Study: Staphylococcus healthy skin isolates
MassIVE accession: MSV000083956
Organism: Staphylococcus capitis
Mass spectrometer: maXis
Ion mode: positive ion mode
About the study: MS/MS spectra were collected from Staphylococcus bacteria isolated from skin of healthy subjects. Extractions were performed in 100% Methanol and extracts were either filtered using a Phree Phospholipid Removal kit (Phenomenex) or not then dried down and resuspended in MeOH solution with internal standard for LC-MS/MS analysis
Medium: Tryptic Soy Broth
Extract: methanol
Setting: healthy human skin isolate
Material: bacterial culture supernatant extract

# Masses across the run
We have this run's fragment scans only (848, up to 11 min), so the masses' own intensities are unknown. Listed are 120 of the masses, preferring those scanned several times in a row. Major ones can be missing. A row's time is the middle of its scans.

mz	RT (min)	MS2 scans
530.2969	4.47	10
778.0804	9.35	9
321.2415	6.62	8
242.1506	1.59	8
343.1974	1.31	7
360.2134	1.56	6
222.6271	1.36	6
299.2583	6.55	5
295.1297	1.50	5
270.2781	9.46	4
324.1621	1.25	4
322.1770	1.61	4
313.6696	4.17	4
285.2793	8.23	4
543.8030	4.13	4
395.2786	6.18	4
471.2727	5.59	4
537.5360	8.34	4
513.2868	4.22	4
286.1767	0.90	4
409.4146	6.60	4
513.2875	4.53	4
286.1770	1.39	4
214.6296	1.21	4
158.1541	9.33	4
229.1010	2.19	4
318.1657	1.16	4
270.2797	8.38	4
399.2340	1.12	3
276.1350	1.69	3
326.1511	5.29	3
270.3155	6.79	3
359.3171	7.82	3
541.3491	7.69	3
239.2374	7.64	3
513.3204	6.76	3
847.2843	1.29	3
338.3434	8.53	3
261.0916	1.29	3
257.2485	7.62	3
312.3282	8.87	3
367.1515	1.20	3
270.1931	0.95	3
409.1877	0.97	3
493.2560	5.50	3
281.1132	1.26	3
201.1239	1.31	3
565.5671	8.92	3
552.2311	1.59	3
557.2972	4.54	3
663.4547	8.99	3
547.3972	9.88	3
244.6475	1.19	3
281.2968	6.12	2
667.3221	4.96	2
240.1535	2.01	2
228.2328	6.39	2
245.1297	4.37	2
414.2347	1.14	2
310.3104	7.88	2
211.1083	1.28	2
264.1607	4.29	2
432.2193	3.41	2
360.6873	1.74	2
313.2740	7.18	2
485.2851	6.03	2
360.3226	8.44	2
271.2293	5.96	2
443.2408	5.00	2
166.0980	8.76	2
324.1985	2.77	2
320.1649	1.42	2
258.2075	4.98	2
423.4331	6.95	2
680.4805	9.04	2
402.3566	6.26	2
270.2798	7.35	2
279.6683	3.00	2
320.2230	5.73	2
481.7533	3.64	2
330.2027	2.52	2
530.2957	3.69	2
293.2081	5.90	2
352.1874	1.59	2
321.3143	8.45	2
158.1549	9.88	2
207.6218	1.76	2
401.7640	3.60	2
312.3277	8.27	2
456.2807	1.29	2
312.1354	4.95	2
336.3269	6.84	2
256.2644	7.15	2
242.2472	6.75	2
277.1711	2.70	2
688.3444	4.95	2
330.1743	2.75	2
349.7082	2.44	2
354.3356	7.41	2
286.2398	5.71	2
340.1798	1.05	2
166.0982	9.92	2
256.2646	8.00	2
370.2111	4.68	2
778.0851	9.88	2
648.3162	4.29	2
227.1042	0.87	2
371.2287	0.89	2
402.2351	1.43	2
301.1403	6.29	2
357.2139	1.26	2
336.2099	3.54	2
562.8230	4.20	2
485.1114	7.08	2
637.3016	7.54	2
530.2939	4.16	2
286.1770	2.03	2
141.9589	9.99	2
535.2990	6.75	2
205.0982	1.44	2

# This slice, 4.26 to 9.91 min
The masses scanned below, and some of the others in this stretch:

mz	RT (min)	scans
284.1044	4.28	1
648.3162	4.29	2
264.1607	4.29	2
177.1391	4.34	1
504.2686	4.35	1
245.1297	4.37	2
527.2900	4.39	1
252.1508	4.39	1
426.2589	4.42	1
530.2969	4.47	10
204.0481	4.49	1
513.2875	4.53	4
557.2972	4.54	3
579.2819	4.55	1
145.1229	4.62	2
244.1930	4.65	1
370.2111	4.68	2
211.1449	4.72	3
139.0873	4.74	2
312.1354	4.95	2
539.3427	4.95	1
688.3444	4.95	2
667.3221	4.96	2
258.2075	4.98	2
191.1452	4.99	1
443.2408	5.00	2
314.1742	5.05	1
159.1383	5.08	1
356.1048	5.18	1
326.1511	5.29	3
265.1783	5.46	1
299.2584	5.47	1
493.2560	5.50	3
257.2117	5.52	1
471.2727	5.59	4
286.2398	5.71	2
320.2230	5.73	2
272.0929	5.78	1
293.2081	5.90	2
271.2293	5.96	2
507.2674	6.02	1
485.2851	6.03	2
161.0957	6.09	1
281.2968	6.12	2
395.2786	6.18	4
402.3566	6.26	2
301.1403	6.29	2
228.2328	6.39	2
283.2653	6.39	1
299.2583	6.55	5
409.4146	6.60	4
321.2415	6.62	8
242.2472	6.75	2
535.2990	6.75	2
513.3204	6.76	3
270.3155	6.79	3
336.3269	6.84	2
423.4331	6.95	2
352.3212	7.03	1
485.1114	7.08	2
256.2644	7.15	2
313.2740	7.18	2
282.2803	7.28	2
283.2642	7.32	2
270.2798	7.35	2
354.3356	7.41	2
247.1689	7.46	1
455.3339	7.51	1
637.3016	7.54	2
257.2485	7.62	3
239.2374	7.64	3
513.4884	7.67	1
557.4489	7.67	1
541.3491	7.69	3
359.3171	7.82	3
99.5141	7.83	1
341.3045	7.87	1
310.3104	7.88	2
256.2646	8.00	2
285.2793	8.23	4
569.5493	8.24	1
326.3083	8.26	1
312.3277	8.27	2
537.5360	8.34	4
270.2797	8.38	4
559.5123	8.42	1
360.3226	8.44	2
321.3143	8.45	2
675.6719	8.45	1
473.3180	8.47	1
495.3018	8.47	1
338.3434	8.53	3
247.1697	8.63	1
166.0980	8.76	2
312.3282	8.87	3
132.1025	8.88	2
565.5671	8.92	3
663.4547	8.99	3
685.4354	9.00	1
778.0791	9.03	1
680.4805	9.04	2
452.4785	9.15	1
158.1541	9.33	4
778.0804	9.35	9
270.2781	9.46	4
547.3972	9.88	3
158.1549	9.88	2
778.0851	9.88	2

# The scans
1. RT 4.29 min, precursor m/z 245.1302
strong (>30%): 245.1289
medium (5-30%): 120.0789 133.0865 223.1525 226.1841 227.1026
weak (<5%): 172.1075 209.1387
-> Ion formula probably C14H17N2O2+. This scan alone may not settle the call.

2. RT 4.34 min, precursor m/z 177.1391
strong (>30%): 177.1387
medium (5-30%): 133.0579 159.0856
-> The ion is C11H17N2+. This scan alone may not settle the call.

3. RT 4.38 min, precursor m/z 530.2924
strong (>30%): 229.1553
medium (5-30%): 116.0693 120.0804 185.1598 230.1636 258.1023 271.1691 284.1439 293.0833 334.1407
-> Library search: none. No formula scored well. Fragments with one fitting formula: 116.0693 C5H10NO2+.

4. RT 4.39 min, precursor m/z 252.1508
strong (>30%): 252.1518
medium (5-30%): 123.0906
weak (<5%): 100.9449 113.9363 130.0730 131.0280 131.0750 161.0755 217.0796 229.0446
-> Ion C16H18N3+, likely [M+H]+ of C16H17N3; structure open. This scan alone may not settle the call. Estimated probability 0.82.
Peaks:
m/z 123.0906 C7H11N2+ loss of C9H7N
m/z 252.1518 C16H18N3+ precursor

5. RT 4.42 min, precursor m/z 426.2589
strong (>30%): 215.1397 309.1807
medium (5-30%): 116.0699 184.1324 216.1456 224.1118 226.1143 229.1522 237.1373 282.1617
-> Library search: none. Formula candidates: C21H36N3O6+ 0.10. Fragments with one fitting formula: 116.0699 C5H10NO2+.

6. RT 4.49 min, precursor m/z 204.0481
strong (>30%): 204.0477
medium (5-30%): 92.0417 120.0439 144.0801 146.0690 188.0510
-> Ion formula probably C11H10NOS+. This scan alone may not settle the call.

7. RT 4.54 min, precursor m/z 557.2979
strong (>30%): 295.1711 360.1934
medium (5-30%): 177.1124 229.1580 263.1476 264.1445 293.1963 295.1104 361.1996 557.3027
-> Ion C29H41N4O7+, likely [M+H]+ of C29H40N4O7; structure open. This scan alone may not settle the call. Estimated probability 0.73.
Peaks:
m/z 229.1580 C16H21O+
m/z 264.1445 C11H22NO6+
m/z 295.1711 C20H23O2+
m/z 557.3027 C29H41N4O7+ precursor

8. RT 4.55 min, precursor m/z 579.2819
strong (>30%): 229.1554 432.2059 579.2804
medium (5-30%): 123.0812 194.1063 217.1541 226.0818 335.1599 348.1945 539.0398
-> Appears at about the same time as scan 7, and the two masses fit one molecule, C29H40N4O7, as [M+H]+ there and [M+Na]+ here. So this ion is probably C29H40N4NaO7+.
Peaks:
m/z 123.0812 C8H11O+
m/z 579.2804 C29H40N4NaO7+ precursor

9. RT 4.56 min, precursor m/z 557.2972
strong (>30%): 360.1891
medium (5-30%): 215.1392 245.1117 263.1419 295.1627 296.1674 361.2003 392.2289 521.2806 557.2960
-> Ion C29H41N4O7+, likely [M+H]+ of C29H40N4O7; structure open. This scan alone may not settle the call. Estimated probability 0.72.
Peaks:
m/z 215.1392 C10H19N2O3+
m/z 263.1419 C19H19O+
m/z 360.1891 C19H26N3O4+ loss of C10H15NO3
m/z 521.2806 C29H37N4O5+ loss of 2 H2O
m/z 557.2960 C29H41N4O7+ precursor

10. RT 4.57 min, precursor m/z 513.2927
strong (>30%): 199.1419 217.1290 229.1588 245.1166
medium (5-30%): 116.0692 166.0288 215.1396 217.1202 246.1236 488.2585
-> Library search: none. No formula scored well. Fragments with one fitting formula: 116.0692 C5H10NO2+.

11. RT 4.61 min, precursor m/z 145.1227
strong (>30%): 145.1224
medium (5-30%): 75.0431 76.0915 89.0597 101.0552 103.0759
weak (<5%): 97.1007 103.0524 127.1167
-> Ion C8H17O2+, likely [M+H]+ of C8H16O2; structure open. Estimated probability 0.96. Class: Fatty Acyls.
Possible structures for C8H16O2 [M+H]+ (probability):
octanoate, CCCCCCCC(=O)O: 52%
Methyl heptanoate, CCCCCCC(=O)OC: 10%
6-Methylheptanoic acid, CC(C)CCCCC(=O)O: 5%
2-Methylheptanoic acid, CCCCCC(C)C(=O)O: 5%
5-Methylheptanoic acid, CCC(C)CCCC(=O)O: 3%
none of these: 25%
Peaks:
m/z 75.0431 C3H7O2+ loss of C5H10
m/z 97.1007 C7H13+ loss of CH4O2
m/z 103.0759 C5H11O2+ loss of C3H6
m/z 145.1224 C8H17O2+ precursor

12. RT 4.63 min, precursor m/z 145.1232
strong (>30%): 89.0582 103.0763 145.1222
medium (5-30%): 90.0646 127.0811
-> Ion C8H17O2+, likely [M+H]+ of C8H16O2; structure open. This scan alone may not settle the call. Estimated probability 0.78.
Possible structures for C8H16O2 [M+H]+ (probability):
octanoate, CCCCCCCC(=O)O: 29%
Methyl heptanoate, CCCCCCC(=O)OC: 19%
none of these: 52%
Peaks:
m/z 103.0763 C5H11O2+ loss of C3H6
m/z 145.1222 C8H17O2+ precursor

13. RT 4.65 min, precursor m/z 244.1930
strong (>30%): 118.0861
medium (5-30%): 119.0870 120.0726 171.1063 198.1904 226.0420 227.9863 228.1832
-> Ion C13H26NO3+, likely [M+H]+ of C13H25NO3; structure open. This scan alone may not settle the call. Estimated probability 0.74.
Possible structures for C13H25NO3 [M+H]+ (probability):
Val-C8:0, CCCCCCCC(=O)NC(C(=O)O)C(C)C: 13%
2-(octanoylamino)pentanoic acid, CCCCCCCC(=O)NC(CCC)C(=O)O: 3%
none of these: 84%
Peaks:
m/z 118.0861 C5H12NO2+ loss of C8H14O

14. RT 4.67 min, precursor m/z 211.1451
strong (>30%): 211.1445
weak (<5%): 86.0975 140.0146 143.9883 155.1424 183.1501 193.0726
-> Ion C11H19N2O2+, likely [M+H]+ of C11H18N2O2; structure open. Estimated probability 0.74. Class: Carboxylic acids and derivatives. This scan alone may not settle the call.
Possible structures for C11H18N2O2 [M+H]+ (probability):
Cyclo(proline-leucine), CC(C)CC1NC(=O)C2CCCN2C1=O: 28%
CCCCC1NC(=O)C2CCCN2C1=O: 4%
none of these: 68%
Peaks:
m/z 86.0975 C5H12N+ loss of C6H7NO2
m/z 155.1424 C10H19O+ loss of CN2O
m/z 183.1501 C10H19N2O+ loss of CO
m/z 211.1445 C11H19N2O2+ precursor

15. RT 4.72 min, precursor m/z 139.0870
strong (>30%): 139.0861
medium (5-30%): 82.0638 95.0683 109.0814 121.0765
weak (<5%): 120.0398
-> Ion C7H11N2O+, likely [M+H]+ of C7H10N2O; structure open. Estimated probability 0.89.
Possible structures for C7H10N2O [M+H]+ (probability):
(5-cyclopropyl-1H-imidazol-2-yl)methanol, OCc1ncc(C2CC2)[nH]1: 14%
(4,6-dimethylpyrimidin-2-yl)methanol, Cc1cc(C)nc(CO)n1: 7%
(2-prop-2-enyl-1H-imidazol-5-yl)methanol, C=CCc1ncc(CO)[nH]1: 5%
none of these: 74%
Peaks:
m/z 82.0638 C5H8N+ loss of C2H3NO
m/z 121.0765 C7H9N2+ loss of H2O
m/z 139.0861 C7H11N2O+ precursor

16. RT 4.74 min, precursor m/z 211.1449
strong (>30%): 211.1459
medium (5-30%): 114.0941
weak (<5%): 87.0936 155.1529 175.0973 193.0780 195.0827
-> The ion is C11H19N2O2+. This scan alone may not settle the call.

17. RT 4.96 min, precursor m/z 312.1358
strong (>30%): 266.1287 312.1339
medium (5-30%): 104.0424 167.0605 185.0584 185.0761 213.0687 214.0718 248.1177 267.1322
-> Ion C17H18N3O3+, likely [M+H]+ of C17H17N3O3; structure open. This scan alone may not settle the call. Estimated probability 0.86.
Possible structures for C17H17N3O3 [M+H]+ (probability):
CC(C)C(NC(=O)c1nccc2c1[nH]c1ccccc12)C(=O)O (in silico): 7%
CC(C)C(NC(=O)c1cc2c(cn1)[nH]c1ccccc12)C(=O)O: 4%
none of these: 89%
Peaks:
m/z 167.0605 C11H7N2+ loss of C6H11NO3
m/z 185.0584 C12H9O2+ loss of C5H9N3O
m/z 248.1177 C16H14N3+ loss of CH2O2 + H2O
m/z 266.1287 C16H16N3O+ loss of CH2O2
m/z 312.1339 C17H18N3O3+ precursor

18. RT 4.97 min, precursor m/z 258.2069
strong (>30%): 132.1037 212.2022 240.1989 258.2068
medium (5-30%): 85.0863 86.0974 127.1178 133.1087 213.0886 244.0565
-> Ion C14H28NO3+, likely [M+H]+ of C14H27NO3; structure open.

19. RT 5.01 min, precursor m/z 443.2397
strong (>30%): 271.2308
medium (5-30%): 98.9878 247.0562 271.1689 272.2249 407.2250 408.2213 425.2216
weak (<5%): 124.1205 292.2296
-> The ion is C19H40O9P+.

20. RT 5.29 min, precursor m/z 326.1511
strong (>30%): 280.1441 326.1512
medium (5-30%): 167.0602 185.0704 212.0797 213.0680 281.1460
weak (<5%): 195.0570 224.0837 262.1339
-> Ion C18H20N3O3+, likely [M+H]+ of C18H19N3O3; structure open. Estimated probability 0.96.
Possible structures for C18H19N3O3 [M+H]+ (probability):
CCC(C)C(NC(=O)c1cc2c(cn1)[nH]c1ccccc12)C(=O)O: 12%
CCC(C)C(NC(=O)c1nccc2c1[nH]c1ccccc12)C(=O)O (in silico): 9%
CC(C)CC(NC(=O)c1cc2c(cn1)[nH]c1ccccc12)C(=O)O: 5%
none of these: 74%
Peaks:
m/z 167.0602 C11H7N2+ loss of C7H13NO3
m/z 185.0704 C11H9N2O+ loss of C7H11NO2
m/z 195.0570 C12H7N2O+ loss of C6H13NO2
m/z 212.0797 C12H10N3O+ loss of C6H10O2
m/z 224.0837 C13H10N3O+ loss of C5H10O2
m/z 262.1339 C17H16N3+ loss of CH2O2 + H2O
m/z 280.1441 C17H18N3O+ loss of CH2O2
m/z 326.1512 C18H20N3O3+ precursor

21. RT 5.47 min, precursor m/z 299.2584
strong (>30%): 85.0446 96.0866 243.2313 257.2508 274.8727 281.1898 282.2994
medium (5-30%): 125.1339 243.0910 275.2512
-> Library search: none. No formula scored well. Neutral losses: C2H2O to 257.2508. Fragments with one fitting formula: 125.1339 C9H17+.

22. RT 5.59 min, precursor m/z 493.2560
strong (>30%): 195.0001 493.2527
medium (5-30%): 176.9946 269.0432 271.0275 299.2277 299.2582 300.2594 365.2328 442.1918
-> Ion formula probably C21H43NaO9P+. Another ion of the same compound would help confirm this.

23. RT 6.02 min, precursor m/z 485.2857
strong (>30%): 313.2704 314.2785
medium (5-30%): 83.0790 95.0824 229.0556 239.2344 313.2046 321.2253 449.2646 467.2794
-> C22H45O9P, [M+H]+: LPG 16:0 or an isomer (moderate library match). Compound class: lysophosphatidylglycerol.
Peaks:
m/z 239.2344 C16H31O+
m/z 313.2704 C19H37O3+ loss of C3H9O6P
m/z 449.2646 C22H42O7P+ loss of 2 H2O

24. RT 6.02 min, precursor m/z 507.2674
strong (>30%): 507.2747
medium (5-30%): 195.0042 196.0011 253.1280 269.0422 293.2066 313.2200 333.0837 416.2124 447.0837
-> Appears at about the same time as scan 23, and together they fit one molecule, C22H45O9P, as [M+H]+ there and [M+Na]+ here. The ion is then C22H45NaO9P+.

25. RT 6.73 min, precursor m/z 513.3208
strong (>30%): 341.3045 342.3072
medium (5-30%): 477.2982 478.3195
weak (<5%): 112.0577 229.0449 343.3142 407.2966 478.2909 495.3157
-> Probably LPG 18:0, C24H49O9P, as [M+H]+. Estimated probability 0.74.
Peaks:
m/z 341.3045 C21H41O3+ loss of C3H9O6P
m/z 477.2982 C24H46O7P+ loss of 2 H2O

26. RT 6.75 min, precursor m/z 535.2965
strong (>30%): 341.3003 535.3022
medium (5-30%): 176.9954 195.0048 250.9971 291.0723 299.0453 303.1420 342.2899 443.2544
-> Comes out with scan 25, and the two masses fit one molecule, C24H49O9P, as [M+H]+ there and [M+Na]+ here. A weak lead: LPG 18:0, C24H49O9P, [M+Na]+. This scan alone may not settle the call. Estimated probability 0.65.

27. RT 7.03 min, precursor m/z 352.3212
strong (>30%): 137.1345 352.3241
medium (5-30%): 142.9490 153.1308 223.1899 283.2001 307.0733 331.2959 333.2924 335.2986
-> Ion formula probably C22H42NO2+. This scan alone may not settle the call. Some main peaks are unassigned, so the spectrum may be mixed.

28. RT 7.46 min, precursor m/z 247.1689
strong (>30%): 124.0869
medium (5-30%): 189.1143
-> Ion formula probably C12H19N6+. Estimated probability 0.84.
Peaks:
m/z 124.0869 C6H10N3+ loss of C6H9N3
m/z 189.1143 C10H13N4+ loss of C2H6N2

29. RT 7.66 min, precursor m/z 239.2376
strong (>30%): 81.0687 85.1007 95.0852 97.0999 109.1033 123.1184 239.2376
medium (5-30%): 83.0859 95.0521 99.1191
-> The ion is C16H31O+. Estimated probability 1.00. Class: Fatty Acyls. Possibly formed in the source.
Peaks:
m/z 81.0687 C6H9+ loss of C10H22O
m/z 83.0859 C6H11+ loss of C10H20O
m/z 85.1007 C6H13+ loss of C10H18O
m/z 95.0852 C7H11+ loss of C9H20O
m/z 97.0999 C7H13+ loss of C9H18O
m/z 123.1184 C9H15+ loss of C7H16O
m/z 239.2376 C16H31O+ precursor

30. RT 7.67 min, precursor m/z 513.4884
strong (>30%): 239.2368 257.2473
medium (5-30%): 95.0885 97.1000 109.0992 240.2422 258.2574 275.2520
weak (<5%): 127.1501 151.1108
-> The ion is C32H65O4+. Estimated probability 1.00.
Peaks:
m/z 97.1000 C7H13+
m/z 109.0992 C8H13+
m/z 151.1108 C10H15O+
m/z 239.2368 C16H31O+
m/z 257.2473 C16H33O2+

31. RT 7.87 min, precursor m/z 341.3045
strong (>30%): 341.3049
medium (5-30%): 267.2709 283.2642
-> The ion is C21H41O3+. Possibly formed in the source. Estimated probability 0.93.
Peaks:
m/z 267.2709 C18H35O+ loss of C3H6O2
m/z 283.2642 C18H35O2+ loss of C3H6O
m/z 341.3049 C21H41O3+ precursor

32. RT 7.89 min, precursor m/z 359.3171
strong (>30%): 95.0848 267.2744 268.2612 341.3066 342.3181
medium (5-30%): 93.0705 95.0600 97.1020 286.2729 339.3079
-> Probably MG 18:0, C21H42O4, as [M+H]+.

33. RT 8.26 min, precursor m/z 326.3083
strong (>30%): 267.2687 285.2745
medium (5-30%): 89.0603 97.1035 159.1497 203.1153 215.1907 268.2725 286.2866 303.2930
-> The ion is C20H40NO2+. This scan alone may not settle the call. Some main peaks are unassigned, so the spectrum may be mixed.

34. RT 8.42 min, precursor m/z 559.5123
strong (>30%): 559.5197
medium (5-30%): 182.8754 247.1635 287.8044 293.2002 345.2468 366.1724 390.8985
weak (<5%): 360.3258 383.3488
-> Ion formula probably C34H68N2NaO2+. Another ion of the same compound would help confirm this.

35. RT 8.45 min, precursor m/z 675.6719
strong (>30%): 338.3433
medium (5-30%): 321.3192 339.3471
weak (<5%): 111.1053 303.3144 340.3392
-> The ion is C44H87N2O2+. Estimated probability 0.99.
Peaks:
m/z 338.3433 C22H44NO+

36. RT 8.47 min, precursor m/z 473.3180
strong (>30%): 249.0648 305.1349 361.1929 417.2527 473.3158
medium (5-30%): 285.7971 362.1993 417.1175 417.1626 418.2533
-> Ion C29H46O3P+, likely [M+H]+ of C29H45O3P; structure open. Estimated probability 0.91. Class: Benzene and substituted derivatives.
Possible structures for C29H45O3P [M+H]+ (probability):
CC(C)(C)c1ccc(OP(C)(=O)Oc2ccc(C(C)(C)C)cc2C(C)(C)C)c(C(C)(C)C)c1: 25%
bis(2,4-ditert-butylphenyl) methyl phosphite, COP(Oc1ccc(C(C)(C)C)cc1C(C)(C)C)Oc1ccc(C(C)(C)C)cc1C(C)(C)C: 14%
Cc1cc(C(C)(C)C)c(OP(O)Oc2ccc(C(C)(C)C)cc2C(C)(C)C)c(C(C)(C)C)c1: 11%
none of these: 50%
Peaks:
m/z 249.0648 C13H14O3P+
m/z 361.1929 C21H30O3P+ loss of C8H16
m/z 417.2527 C25H38O3P+ loss of C4H8
m/z 473.3158 C29H46O3P+ precursor

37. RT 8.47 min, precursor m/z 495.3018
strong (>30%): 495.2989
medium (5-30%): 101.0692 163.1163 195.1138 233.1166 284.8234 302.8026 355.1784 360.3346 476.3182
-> Appears at about the same time as scan 36, and together they fit one molecule, C29H45O3P, as [M+H]+ there and [M+Na]+ here. So this ion is probably C29H45NaO3P+.

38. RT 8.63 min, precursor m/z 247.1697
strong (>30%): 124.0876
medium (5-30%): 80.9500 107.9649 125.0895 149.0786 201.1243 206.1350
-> Possibly a dimer of the ion at 124.0876. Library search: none. Formula candidates: C13H27O2S+ 0.18.

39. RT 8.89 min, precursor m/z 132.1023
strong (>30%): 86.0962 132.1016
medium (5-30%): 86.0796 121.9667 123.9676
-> Ion C6H14NO2+, likely [M+H]+ of C6H13NO2; structure open. Estimated probability 0.90.
Possible structures for C6H13NO2 [M+H]+ (probability):
Leucine, CC(C)CC(N)C(=O)O: 30%
Isoleucine, CCC(C)C(N)C(=O)O: 5%
none of these: 65%
Peaks:
m/z 86.0962 C5H12N+ loss of CH2O2
m/z 132.1016 C6H14NO2+ precursor

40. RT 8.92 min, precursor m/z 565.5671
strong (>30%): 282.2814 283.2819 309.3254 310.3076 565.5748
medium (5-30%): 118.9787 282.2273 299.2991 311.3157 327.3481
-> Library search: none. Formula candidates: C36H73N2O2+ 0.15.

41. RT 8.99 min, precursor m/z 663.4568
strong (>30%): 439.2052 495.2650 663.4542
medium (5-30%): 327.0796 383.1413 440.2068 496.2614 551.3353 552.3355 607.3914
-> [M+H]+ of C42H63O4P. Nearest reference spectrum Tris(2,4-di-tert-butylphenyl)phosphate, CC(C)(C)c1ccc(OP(=O)(Oc2ccc(C(C)(C)C)cc2C(C)(C)C)Oc2ccc(C(C)(C)C)cc2C(C)(C)C)c(C(C)(C)C)c1; the fit is partial, so an isomer is as likely. (Organic acids and derivatives > Organic phosphoric acids and derivatives).
Peaks:
m/z 383.1413 C22H24O4P+
m/z 439.2052 C26H32O4P+
m/z 495.2650 C30H40O4P+ loss of C12H24
m/z 607.3914 C38H56O4P+ loss of C4H8
m/z 663.4542 C42H64O4P+ precursor

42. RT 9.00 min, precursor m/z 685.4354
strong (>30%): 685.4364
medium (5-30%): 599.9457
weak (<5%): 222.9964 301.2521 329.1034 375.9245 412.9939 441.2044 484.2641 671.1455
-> Comes out with scan 41, and the two masses fit one molecule, C42H63O4P, as [M+H]+ there and [M+Na]+ here. So this ion is probably C42H63NaO4P+.

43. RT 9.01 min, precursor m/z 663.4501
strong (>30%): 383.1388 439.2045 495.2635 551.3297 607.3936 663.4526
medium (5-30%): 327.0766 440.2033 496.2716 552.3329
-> Tris(2,4-di-tert-butylphenyl)phosphate, C42H63O4P, [M+H]+, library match (level 2). SMILES CC(C)(C)c1ccc(OP(=O)(Oc2ccc(C(C)(C)C)cc2C(C)(C)C)Oc2ccc(C(C)(C)C)cc2C(C)(C)C)c(C(C)(C)C)c1. Compound class: Organic acids and derivatives / Organic phosphoric acids and derivatives.
Peaks:
m/z 383.1388 C22H24O4P+
m/z 439.2045 C26H32O4P+
m/z 495.2635 C30H40O4P+ loss of C12H24
m/z 551.3297 C34H48O4P+ loss of C8H16
m/z 607.3936 C38H56O4P+ loss of C4H8
m/z 663.4526 C42H64O4P+ precursor

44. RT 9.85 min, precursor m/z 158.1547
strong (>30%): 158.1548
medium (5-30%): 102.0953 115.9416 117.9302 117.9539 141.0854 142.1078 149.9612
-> Ion formula probably C9H20NO+. This scan alone may not settle the call.

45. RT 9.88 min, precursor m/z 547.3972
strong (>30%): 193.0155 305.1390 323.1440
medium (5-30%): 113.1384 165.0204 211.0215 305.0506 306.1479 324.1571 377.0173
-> Ion C33H55O6+, likely [M+H]+ of C33H54O6; structure open. Estimated probability 0.91. Class: Benzene and substituted derivatives.
Possible structures for C33H54O6 [M+H]+ (probability):
Tris(2-ethylhexyl)trimellitate, CCCCC(CC)COC(=O)c1ccc(C(=O)OCC(CC)CCCC)c(C(=O)OCC(CC)CCCC)c1: 22%
trioctyl benzene-1,2,4-tricarboxylate, CCCCCCCCOC(=O)c1ccc(C(=O)OCCCCCCCC)c(C(=O)OCCCCCCCC)c1: 18%
CCCCCC(C)COC(=O)c1ccc(C(=O)OCCC(C)CCCC)c(C(=O)OCCCCC(C)CC)c1: 5%
none of these: 55%
Peaks:
m/z 211.0215 C9H7O6+
m/z 305.1390 C17H21O5+

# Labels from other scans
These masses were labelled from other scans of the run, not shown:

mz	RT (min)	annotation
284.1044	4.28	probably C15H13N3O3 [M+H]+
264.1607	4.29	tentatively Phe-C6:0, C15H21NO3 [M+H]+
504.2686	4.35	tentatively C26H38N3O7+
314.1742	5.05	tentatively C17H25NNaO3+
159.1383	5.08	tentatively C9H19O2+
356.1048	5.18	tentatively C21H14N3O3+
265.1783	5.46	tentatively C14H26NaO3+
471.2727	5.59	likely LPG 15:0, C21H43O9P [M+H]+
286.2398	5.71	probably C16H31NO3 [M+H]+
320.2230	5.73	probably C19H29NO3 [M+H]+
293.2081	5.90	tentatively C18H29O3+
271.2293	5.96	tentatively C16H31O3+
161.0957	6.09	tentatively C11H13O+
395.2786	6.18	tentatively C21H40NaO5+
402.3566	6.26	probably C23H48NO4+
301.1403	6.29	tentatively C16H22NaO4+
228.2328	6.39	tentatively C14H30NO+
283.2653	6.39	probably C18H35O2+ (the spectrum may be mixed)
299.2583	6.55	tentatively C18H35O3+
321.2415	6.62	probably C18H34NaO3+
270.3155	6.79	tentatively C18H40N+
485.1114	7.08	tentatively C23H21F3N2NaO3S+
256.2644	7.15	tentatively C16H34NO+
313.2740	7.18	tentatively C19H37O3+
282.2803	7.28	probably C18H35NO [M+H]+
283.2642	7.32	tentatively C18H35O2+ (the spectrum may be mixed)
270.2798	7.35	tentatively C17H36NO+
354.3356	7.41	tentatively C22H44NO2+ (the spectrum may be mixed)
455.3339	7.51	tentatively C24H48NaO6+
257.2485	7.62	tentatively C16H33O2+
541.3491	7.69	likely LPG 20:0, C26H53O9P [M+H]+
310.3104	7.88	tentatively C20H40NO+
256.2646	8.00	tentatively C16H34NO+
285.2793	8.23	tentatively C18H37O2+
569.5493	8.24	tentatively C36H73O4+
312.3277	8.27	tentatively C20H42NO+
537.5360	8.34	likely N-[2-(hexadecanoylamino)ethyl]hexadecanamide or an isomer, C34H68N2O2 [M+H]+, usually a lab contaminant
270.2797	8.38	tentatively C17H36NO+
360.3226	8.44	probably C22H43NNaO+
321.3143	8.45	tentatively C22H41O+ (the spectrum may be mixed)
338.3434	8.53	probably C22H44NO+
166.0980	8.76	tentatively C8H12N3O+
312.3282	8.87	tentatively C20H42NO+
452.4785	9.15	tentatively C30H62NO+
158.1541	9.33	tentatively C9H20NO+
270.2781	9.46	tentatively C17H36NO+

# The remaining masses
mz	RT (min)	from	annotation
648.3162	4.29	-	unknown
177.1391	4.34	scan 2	probably C11H17N2+
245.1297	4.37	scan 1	tentatively C14H17N2O2+
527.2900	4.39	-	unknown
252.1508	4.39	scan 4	probably C16H17N3 [M+H]+
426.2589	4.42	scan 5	unknown
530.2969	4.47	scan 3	unknown
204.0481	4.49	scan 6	tentatively C11H10NOS+
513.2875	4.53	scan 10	unknown
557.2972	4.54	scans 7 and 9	probably C29H40N4O7 [M+H]+
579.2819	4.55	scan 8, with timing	probably [M+Na]+ of the molecule that gives 557.2972 (C29H40N4O7)
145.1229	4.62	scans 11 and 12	probably C8H16O2 [M+H]+
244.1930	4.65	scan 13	probably C13H25NO3 [M+H]+
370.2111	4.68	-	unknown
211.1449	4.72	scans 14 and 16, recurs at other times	probably C11H18N2O2 [M+H]+ (perhaps background, or a peak's tail)
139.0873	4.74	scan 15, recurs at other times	probably C7H10N2O [M+H]+ (perhaps background, or a peak's tail)
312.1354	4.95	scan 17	probably C17H17N3O3 [M+H]+
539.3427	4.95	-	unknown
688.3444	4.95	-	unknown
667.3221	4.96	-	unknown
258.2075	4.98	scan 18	probably C14H27NO3 [M+H]+
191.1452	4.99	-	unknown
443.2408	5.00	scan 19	probably C19H40O9P+
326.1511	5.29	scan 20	probably C18H19N3O3 [M+H]+
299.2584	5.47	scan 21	unknown
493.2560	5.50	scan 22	tentatively C21H43NaO9P+
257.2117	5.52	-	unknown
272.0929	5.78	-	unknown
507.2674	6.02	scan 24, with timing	probably [M+Na]+ of the molecule that gives 485.2851 (tentatively LPG 16:0 or an isomer)
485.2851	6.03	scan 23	tentatively LPG 16:0 or an isomer, C22H45O9P [M+H]+
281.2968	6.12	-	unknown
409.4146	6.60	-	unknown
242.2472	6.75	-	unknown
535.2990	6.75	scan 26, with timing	probably [M+Na]+ of the molecule that gives 513.3204 (likely LPG 18:0)
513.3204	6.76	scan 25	likely LPG 18:0, C24H49O9P [M+H]+
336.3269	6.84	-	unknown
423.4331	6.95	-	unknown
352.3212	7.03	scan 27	tentatively C22H42NO2+ (the spectrum may be mixed)
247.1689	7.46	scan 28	tentatively C12H19N6+
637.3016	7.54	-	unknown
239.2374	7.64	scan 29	C16H31O+
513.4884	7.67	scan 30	C32H65O4+
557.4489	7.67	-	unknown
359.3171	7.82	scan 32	likely MG 18:0, C21H42O4 [M+H]+
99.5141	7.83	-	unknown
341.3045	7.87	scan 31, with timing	probably [M+H-H2O]+ of the molecule that gives 359.3171 (likely MG 18:0)
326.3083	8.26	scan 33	probably C20H40NO2+ (the spectrum may be mixed)
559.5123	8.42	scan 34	tentatively C34H68N2NaO2+
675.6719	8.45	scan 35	C44H87N2O2+
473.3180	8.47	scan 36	probably C29H45O3P [M+H]+
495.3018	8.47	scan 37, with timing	probably [M+Na]+ of the molecule that gives 473.3180 (C29H45O3P)
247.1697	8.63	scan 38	unknown
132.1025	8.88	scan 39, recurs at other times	probably C6H13NO2 [M+H]+ (perhaps background, or a peak's tail)
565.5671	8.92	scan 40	unknown
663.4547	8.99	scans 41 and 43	putatively Tris(2,4-di-tert-butylphenyl)phosphate, C42H63O4P [M+H]+, usually a lab contaminant
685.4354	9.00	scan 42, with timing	probably [M+Na]+ of the molecule that gives 663.4547 (putatively Tris(2,4-di-tert-butylphenyl)phosphate), usually a lab contaminant
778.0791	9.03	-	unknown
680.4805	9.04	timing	probably [M+NH4]+ of the molecule that gives 663.4547 (putatively Tris(2,4-di-tert-butylphenyl)phosphate), usually a lab contaminant
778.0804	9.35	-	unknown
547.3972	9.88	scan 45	probably C33H54O6 [M+H]+
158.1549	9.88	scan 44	tentatively C9H20NO+
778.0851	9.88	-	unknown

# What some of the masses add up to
- At 4.54 min, 2 masses probably come from one molecule, C29H40N4O7: 557.2972 [M+H]+ and 579.2819 [M+Na]+.
- At 6.03 min, 2 masses probably come from one molecule, tentatively LPG 16:0 or an isomer (C22H45O9P): 485.2851 [M+H]+ and 507.2674 [M+Na]+.
- At 6.76 min, 2 masses probably come from one molecule, likely LPG 18:0 (C24H49O9P): 513.3204 [M+H]+ and 535.2990 [M+Na]+.
- At 7.82 min, 2 masses probably come from one molecule, likely MG 18:0 (C21H42O4): 359.3171 [M+H]+ and 341.3045 [M+H-H2O]+.
- At 8.47 min, 2 masses probably come from one molecule, C29H45O3P: 473.3180 [M+H]+ and 495.3018 [M+Na]+.
- At 8.99 min, 3 masses probably come from one molecule, putatively Tris(2,4-di-tert-butylphenyl)phosphate (C42H63O4P), usually a lab contaminant: 663.4547 [M+H]+, 685.4354 [M+Na]+ and 680.4805 [M+NH4]+.